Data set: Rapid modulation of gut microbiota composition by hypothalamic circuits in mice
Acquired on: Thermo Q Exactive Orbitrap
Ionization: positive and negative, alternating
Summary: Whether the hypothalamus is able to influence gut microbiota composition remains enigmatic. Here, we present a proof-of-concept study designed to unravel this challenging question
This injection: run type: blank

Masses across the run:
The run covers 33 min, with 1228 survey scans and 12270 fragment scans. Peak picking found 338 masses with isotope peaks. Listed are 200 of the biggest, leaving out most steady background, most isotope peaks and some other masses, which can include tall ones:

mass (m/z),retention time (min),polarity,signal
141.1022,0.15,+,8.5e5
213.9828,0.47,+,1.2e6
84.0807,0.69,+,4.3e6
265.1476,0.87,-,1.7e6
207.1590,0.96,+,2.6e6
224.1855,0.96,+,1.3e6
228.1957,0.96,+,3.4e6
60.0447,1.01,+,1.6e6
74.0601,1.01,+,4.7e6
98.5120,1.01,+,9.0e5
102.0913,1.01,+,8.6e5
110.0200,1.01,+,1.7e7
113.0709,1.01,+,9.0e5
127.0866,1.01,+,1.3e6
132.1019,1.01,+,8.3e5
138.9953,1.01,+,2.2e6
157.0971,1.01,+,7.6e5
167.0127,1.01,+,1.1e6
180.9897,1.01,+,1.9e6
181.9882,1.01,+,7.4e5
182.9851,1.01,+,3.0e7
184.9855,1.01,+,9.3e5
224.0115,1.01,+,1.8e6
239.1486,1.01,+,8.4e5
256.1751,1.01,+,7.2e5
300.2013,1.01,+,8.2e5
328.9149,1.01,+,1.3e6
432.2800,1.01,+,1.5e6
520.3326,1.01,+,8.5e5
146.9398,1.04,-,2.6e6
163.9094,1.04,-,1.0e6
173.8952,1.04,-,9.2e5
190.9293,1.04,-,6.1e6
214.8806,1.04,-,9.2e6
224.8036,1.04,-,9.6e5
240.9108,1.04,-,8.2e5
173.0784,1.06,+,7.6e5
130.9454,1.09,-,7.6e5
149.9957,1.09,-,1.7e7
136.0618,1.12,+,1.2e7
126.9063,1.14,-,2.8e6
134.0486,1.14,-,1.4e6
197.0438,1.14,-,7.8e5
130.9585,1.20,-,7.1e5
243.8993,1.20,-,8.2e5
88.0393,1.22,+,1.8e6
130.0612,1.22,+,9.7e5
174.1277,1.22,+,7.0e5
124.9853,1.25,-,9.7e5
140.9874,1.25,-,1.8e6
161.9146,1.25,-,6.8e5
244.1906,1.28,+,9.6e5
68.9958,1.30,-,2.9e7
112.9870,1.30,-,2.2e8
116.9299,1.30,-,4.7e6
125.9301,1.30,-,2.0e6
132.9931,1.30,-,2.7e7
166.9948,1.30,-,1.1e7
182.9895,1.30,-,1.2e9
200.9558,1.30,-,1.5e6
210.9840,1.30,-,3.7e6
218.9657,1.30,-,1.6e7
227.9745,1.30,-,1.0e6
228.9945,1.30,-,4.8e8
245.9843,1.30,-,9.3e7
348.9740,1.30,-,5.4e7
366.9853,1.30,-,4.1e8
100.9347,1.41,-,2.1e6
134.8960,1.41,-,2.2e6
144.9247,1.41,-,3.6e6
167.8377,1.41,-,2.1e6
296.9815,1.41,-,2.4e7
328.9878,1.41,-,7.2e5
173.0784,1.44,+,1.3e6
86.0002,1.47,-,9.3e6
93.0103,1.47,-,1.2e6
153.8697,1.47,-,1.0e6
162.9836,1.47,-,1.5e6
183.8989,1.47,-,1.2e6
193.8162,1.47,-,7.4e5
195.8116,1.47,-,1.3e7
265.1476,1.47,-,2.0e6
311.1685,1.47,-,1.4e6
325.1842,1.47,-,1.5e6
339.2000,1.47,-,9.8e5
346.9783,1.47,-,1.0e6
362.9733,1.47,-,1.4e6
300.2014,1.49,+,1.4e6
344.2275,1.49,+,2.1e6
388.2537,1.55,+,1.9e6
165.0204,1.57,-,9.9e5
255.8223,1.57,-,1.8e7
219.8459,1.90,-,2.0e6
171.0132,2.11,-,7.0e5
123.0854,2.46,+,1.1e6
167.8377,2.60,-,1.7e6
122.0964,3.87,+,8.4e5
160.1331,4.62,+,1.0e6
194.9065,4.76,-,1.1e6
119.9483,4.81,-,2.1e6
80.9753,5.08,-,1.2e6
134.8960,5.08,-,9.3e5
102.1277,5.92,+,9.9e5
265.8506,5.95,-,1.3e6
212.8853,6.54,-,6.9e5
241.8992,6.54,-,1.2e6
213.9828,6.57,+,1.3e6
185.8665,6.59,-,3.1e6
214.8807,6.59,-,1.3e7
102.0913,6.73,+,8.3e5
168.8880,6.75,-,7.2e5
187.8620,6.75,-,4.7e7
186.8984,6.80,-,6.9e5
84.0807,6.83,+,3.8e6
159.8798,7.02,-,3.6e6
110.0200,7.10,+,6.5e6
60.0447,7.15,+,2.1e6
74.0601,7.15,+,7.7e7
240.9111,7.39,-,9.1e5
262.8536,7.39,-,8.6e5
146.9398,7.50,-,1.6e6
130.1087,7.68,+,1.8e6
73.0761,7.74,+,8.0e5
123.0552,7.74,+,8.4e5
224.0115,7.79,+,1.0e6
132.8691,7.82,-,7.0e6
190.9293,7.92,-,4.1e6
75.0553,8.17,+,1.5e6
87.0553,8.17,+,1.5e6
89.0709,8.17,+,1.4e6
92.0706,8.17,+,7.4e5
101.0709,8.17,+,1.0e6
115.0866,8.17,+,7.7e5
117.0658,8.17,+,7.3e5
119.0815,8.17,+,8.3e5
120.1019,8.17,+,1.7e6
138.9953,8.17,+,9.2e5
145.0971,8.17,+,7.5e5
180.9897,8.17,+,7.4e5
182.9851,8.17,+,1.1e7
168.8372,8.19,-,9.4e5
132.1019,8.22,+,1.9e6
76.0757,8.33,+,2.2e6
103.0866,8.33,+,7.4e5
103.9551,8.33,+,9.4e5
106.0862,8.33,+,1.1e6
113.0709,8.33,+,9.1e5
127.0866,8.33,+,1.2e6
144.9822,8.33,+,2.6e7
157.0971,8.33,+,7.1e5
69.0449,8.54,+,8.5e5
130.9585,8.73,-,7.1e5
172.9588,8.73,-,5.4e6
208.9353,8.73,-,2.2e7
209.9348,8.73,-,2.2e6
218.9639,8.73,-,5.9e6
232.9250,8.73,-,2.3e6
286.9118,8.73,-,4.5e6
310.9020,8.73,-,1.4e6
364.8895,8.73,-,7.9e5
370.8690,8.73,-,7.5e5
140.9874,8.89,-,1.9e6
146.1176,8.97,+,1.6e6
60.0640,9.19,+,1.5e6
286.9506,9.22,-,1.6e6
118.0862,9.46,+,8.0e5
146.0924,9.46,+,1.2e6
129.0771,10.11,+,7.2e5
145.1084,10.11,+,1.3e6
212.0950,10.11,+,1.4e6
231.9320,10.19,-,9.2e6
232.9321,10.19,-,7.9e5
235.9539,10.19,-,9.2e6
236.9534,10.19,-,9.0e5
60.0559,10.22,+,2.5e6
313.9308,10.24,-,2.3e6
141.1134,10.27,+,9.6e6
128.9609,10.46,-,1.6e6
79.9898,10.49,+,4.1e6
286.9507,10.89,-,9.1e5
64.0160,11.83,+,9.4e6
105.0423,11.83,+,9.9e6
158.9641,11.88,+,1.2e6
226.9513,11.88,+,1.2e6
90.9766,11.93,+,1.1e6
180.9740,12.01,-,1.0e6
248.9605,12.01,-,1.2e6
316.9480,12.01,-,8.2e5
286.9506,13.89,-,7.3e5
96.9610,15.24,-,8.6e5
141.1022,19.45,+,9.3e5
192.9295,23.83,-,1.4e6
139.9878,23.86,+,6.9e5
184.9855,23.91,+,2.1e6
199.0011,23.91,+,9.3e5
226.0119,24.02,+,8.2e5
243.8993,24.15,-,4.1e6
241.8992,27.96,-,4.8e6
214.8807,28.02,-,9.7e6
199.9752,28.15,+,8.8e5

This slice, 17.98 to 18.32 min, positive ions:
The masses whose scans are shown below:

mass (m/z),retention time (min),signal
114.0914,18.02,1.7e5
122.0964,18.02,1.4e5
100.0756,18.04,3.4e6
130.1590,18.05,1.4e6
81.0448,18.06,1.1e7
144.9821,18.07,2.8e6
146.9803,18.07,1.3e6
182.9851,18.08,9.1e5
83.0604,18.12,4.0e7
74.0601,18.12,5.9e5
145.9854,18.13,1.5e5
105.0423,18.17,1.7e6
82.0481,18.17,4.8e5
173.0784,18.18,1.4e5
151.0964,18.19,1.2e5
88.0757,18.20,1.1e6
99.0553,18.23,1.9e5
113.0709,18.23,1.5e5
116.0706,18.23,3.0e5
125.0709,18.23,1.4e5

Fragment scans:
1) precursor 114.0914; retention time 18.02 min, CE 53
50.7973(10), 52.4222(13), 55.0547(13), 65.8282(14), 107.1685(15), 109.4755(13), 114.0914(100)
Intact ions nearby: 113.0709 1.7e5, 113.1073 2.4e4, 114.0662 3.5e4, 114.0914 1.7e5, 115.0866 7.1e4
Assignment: Ion formula C6H12NO+; adduct and structure open. Another ion of the same compound would help confirm this.

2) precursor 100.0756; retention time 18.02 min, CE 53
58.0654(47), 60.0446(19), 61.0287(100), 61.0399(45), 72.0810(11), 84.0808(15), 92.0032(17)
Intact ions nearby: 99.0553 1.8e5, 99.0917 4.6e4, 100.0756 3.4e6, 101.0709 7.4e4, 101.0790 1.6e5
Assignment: Best ion formula, uncertain: C5H10NO+. Some main peaks are unassigned, so the spectrum may be mixed.

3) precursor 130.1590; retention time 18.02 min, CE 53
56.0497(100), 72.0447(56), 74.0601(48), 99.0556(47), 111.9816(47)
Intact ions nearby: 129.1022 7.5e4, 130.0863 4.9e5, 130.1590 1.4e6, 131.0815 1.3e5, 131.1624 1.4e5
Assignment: Best ion formula, uncertain: C8H20N+. Some main peaks are unassigned, so the spectrum may be mixed.

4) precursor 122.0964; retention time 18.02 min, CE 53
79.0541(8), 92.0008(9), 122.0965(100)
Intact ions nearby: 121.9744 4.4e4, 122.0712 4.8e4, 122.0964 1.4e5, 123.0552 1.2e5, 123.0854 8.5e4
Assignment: Ion formula C8H12N+; adduct and structure open. A better scan would help confirm this.

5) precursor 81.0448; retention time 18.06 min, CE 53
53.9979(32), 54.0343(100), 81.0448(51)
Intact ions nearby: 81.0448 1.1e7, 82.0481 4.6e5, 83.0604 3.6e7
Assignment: Ion C4H5N2+, likely [M+H]+ of C4H4N2; structure open.
Fragment ions: 54.0343 C3H4N+ (loss of HCN); 81.0448 C4H5N2+ precursor
Structure candidates for C4H4N2 [M+H]+, most likely first: 0.29 Pyrimidine, c1cncnc1; 0.07 Pyridazine, c1ccnnc1; 0.07 Pyrazine, c1cnccn1; 0.57 not listed

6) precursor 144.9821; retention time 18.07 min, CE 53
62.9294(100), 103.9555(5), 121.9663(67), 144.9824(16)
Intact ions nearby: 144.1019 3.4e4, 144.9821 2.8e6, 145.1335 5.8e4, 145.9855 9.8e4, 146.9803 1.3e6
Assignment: Likely inorganic or metal-containing ion.

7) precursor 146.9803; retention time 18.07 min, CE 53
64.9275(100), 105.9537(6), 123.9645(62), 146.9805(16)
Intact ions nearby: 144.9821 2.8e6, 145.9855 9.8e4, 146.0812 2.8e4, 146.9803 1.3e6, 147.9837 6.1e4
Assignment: Likely inorganic or metal-containing ion.

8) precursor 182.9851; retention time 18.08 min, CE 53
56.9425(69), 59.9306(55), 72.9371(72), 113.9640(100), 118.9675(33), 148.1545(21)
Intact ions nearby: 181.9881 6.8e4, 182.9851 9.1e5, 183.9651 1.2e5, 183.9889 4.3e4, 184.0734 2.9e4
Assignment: Likely inorganic or metal-containing ion.

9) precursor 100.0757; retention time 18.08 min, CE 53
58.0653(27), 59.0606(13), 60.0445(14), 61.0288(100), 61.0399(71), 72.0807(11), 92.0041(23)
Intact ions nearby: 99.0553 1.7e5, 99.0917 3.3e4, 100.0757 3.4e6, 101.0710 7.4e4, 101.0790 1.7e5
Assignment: Best ion formula, uncertain: C5H10NO+. Some main peaks are unassigned, so the spectrum may be mixed.

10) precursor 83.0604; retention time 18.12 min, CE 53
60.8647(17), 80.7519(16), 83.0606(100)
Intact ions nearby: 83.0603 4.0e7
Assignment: Ion formula C4H7N2+; adduct and structure open. A better scan would help confirm this.

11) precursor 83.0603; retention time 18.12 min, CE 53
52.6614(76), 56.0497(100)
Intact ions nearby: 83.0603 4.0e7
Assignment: Ion C4H7N2+, likely [M+H]+ of C4H6N2; structure open. A better scan would help confirm this.
Fragment ions: 56.0497 C3H6N+ (loss of HCN)
Structure candidates for C4H6N2 [M+H]+, most likely first: 0.33 Fomepizole, Cc1cn[nH]c1; 0.06 1-Methylimidazole, Cn1ccnc1; 0.03 4-methylimidazole, Cc1cnc[nH]1; 0.58 not listed

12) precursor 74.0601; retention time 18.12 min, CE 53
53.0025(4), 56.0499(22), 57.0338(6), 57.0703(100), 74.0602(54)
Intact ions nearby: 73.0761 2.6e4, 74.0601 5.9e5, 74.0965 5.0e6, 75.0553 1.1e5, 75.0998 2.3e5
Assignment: Ion C3H8NO+, likely [M+H]+ of C3H7NO; structure open. The spectrum may be mixed.

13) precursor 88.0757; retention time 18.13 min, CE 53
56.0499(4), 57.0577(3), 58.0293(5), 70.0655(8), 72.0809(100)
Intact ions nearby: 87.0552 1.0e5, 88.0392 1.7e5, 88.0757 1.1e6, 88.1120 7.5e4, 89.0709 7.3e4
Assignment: Ion formula C4H10NO+; adduct and structure open.

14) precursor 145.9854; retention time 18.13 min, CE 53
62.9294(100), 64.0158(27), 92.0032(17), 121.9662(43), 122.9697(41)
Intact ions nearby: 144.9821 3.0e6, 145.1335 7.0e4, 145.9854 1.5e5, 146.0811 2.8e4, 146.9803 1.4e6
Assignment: Likely inorganic or metal-containing ion.

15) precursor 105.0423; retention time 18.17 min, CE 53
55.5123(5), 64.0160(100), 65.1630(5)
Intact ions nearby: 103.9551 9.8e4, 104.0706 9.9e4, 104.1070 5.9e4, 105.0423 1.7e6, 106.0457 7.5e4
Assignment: Ion formula C4H6N2Na+; adduct and structure open. Another ion of the same compound would help confirm this.
Fragment ions: 64.0160 C2H3NNa+ (loss of C2H3N)

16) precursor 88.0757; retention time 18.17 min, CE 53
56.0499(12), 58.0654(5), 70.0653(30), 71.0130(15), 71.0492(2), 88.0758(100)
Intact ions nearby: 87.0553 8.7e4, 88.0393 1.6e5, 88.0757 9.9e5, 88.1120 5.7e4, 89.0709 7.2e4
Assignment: Ion C4H10NO+, likely [M+H]+ of C4H9NO; structure open.
Fragment ions: 56.0499 C3H6N+ (loss of CH4O); 58.0654 C3H8N+ (loss of CH2O); 70.0653 C4H8N+ (loss of H2O); 71.0492 C4H7O+ (loss of NH3); 88.0758 C4H10NO+ precursor
Structure candidates for C4H9NO [M+H]+, most likely first: 0.09 2-(1-Aziridinyl)ethanol, OCCN1CC1; 0.03 butanal oxime, CCCC=NO; 0.03 N-propylformamide, CCCNC=O; 0.85 not listed

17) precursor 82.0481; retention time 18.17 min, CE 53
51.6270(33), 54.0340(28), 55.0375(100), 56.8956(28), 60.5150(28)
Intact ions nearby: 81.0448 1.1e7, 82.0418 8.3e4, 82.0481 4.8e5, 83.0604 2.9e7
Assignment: Ion formula C4H5N2+; adduct and structure open. What was isolated is the M+1 isotope of that ion.

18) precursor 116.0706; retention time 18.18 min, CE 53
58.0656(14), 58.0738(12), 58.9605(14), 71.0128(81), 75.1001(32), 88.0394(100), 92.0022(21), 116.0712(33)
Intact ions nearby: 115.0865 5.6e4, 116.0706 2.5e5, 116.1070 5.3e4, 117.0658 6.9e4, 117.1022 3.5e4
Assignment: Ion C5H10NO2+, likely [M+H]+ of C5H9NO2; structure open.
Fragment ions: 58.0656 C3H8N+ (loss of C2H2O2); 71.0128 C3H3O2+ (loss of C2H7N); 88.0394 C3H6NO2+ (loss of C2H4); 116.0712 C5H10NO2+ precursor
Structure candidates for C5H9NO2 [M+H]+, most likely first: 0.11 3-ethoxyprop-2-enamide, CCOC=CC(N)=O; 0.89 not listed

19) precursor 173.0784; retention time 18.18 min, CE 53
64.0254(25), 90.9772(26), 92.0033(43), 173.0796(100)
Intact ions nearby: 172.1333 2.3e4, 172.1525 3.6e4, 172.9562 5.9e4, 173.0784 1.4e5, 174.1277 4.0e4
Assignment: Best ion formula, uncertain: C6H14NaO4+. Another ion of the same compound would help confirm this.

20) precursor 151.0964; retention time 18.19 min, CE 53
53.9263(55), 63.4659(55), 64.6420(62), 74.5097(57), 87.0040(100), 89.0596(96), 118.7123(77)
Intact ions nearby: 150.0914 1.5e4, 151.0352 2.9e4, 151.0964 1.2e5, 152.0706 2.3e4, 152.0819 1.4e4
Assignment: Best ion formula, uncertain: C6H15O4+. Some main peaks are unassigned, so the spectrum may be mixed.

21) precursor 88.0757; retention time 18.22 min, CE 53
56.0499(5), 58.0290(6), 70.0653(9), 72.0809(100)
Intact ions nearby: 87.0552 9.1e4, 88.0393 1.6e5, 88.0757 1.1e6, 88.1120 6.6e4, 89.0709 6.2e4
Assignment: Ion formula C4H10NO+; adduct and structure open.

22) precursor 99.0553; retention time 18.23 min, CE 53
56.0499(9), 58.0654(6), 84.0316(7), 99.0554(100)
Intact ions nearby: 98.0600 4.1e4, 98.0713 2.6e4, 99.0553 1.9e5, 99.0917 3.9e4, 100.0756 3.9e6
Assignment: Ion formula C4H7N2O+; adduct and structure open.
Fragment ions: 56.0499 C3H6N+ (loss of HNCO); 99.0554 C4H7N2O+ precursor

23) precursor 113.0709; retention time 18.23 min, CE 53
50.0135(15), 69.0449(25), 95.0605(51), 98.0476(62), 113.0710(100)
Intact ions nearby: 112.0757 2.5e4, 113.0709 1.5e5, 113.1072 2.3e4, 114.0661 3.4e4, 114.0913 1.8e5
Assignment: Ion formula C5H9N2O+; adduct and structure open.
Fragment ions: 69.0449 C3H5N2+ (loss of C2H4O); 95.0605 C5H7N2+ (loss of H2O); 113.0710 C5H9N2O+ precursor

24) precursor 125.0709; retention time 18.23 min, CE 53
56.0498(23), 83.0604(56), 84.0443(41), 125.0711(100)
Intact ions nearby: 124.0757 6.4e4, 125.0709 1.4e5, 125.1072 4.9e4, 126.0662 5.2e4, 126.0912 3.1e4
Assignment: Ion formula C6H9N2O+; adduct and structure open.
Fragment ions: 56.0498 C3H6N+ (loss of C3H3NO); 83.0604 C4H7N2+ (loss of C2H2O); 84.0443 C4H6NO+ (loss of C2H3N); 125.0711 C6H9N2O+ precursor

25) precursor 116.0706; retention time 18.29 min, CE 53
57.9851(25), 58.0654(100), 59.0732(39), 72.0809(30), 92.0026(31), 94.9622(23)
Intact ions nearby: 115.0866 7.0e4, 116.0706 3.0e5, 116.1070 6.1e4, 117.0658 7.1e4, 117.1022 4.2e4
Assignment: Ion formula C5H10NO2+; adduct and structure open.
Fragment ions: 58.0654 C3H8N+ (loss of C2H2O2); 72.0809 C4H10N+ (loss of CO2)
Structure candidates for C5H10NO2 [M]+, most likely first: 0.09 C[N+](C)(C)C(=O)C=O (in silico); 0.03 C[N+](C)(C)C1OC1=O (in silico); 0.88 not listed

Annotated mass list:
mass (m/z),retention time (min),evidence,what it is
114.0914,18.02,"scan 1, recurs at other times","probably C6H12NO+ (perhaps background, or a peak's tail)"
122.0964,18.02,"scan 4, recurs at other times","probably C8H12N+ (perhaps background, or a peak's tail)"
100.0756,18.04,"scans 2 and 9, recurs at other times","tentatively C5H10NO+ (the spectrum may be mixed) (perhaps background, or a peak's tail)"
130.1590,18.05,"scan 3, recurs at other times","tentatively C8H20N+ (the spectrum may be mixed) (perhaps background, or a peak's tail)"
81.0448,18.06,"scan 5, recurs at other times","probably C4H4N2 [M+H]+ (perhaps background, or a peak's tail)"
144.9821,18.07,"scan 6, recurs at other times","probably an inorganic or metal-containing ion (perhaps background, or a peak's tail)"
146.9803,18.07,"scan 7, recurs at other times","probably an inorganic or metal-containing ion (perhaps background, or a peak's tail)"
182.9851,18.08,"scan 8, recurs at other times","probably an inorganic or metal-containing ion (perhaps background, or a peak's tail)"
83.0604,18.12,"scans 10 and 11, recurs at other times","probably C4H6N2 [M+H]+ (perhaps background, or a peak's tail)"
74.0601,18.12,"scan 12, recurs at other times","probably C3H7NO [M+H]+ (the spectrum may be mixed) (perhaps background, or a peak's tail)"
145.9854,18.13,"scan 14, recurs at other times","probably an inorganic or metal-containing ion (perhaps background, or a peak's tail)"
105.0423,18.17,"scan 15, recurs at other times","probably C4H6N2Na+ (perhaps background, or a peak's tail)"
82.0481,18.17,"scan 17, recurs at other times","perhaps an isotope peak of C4H5N2+ (perhaps background, or a peak's tail)"
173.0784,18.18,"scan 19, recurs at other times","tentatively C6H14NaO4+ (perhaps background, or a peak's tail)"
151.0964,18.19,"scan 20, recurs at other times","tentatively C6H15O4+ (the spectrum may be mixed) (perhaps background, or a peak's tail)"
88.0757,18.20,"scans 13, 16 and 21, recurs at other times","probably C4H9NO [M+H]+ (perhaps background, or a peak's tail)"
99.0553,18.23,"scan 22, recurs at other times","C4H7N2O+ (perhaps background, or a peak's tail)"
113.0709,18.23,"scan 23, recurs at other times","C5H9N2O+ (perhaps background, or a peak's tail)"
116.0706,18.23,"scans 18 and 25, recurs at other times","probably C5H9NO2 [M+H]+ (perhaps background, or a peak's tail)"
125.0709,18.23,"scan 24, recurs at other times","C6H9N2O+ (perhaps background, or a peak's tail)"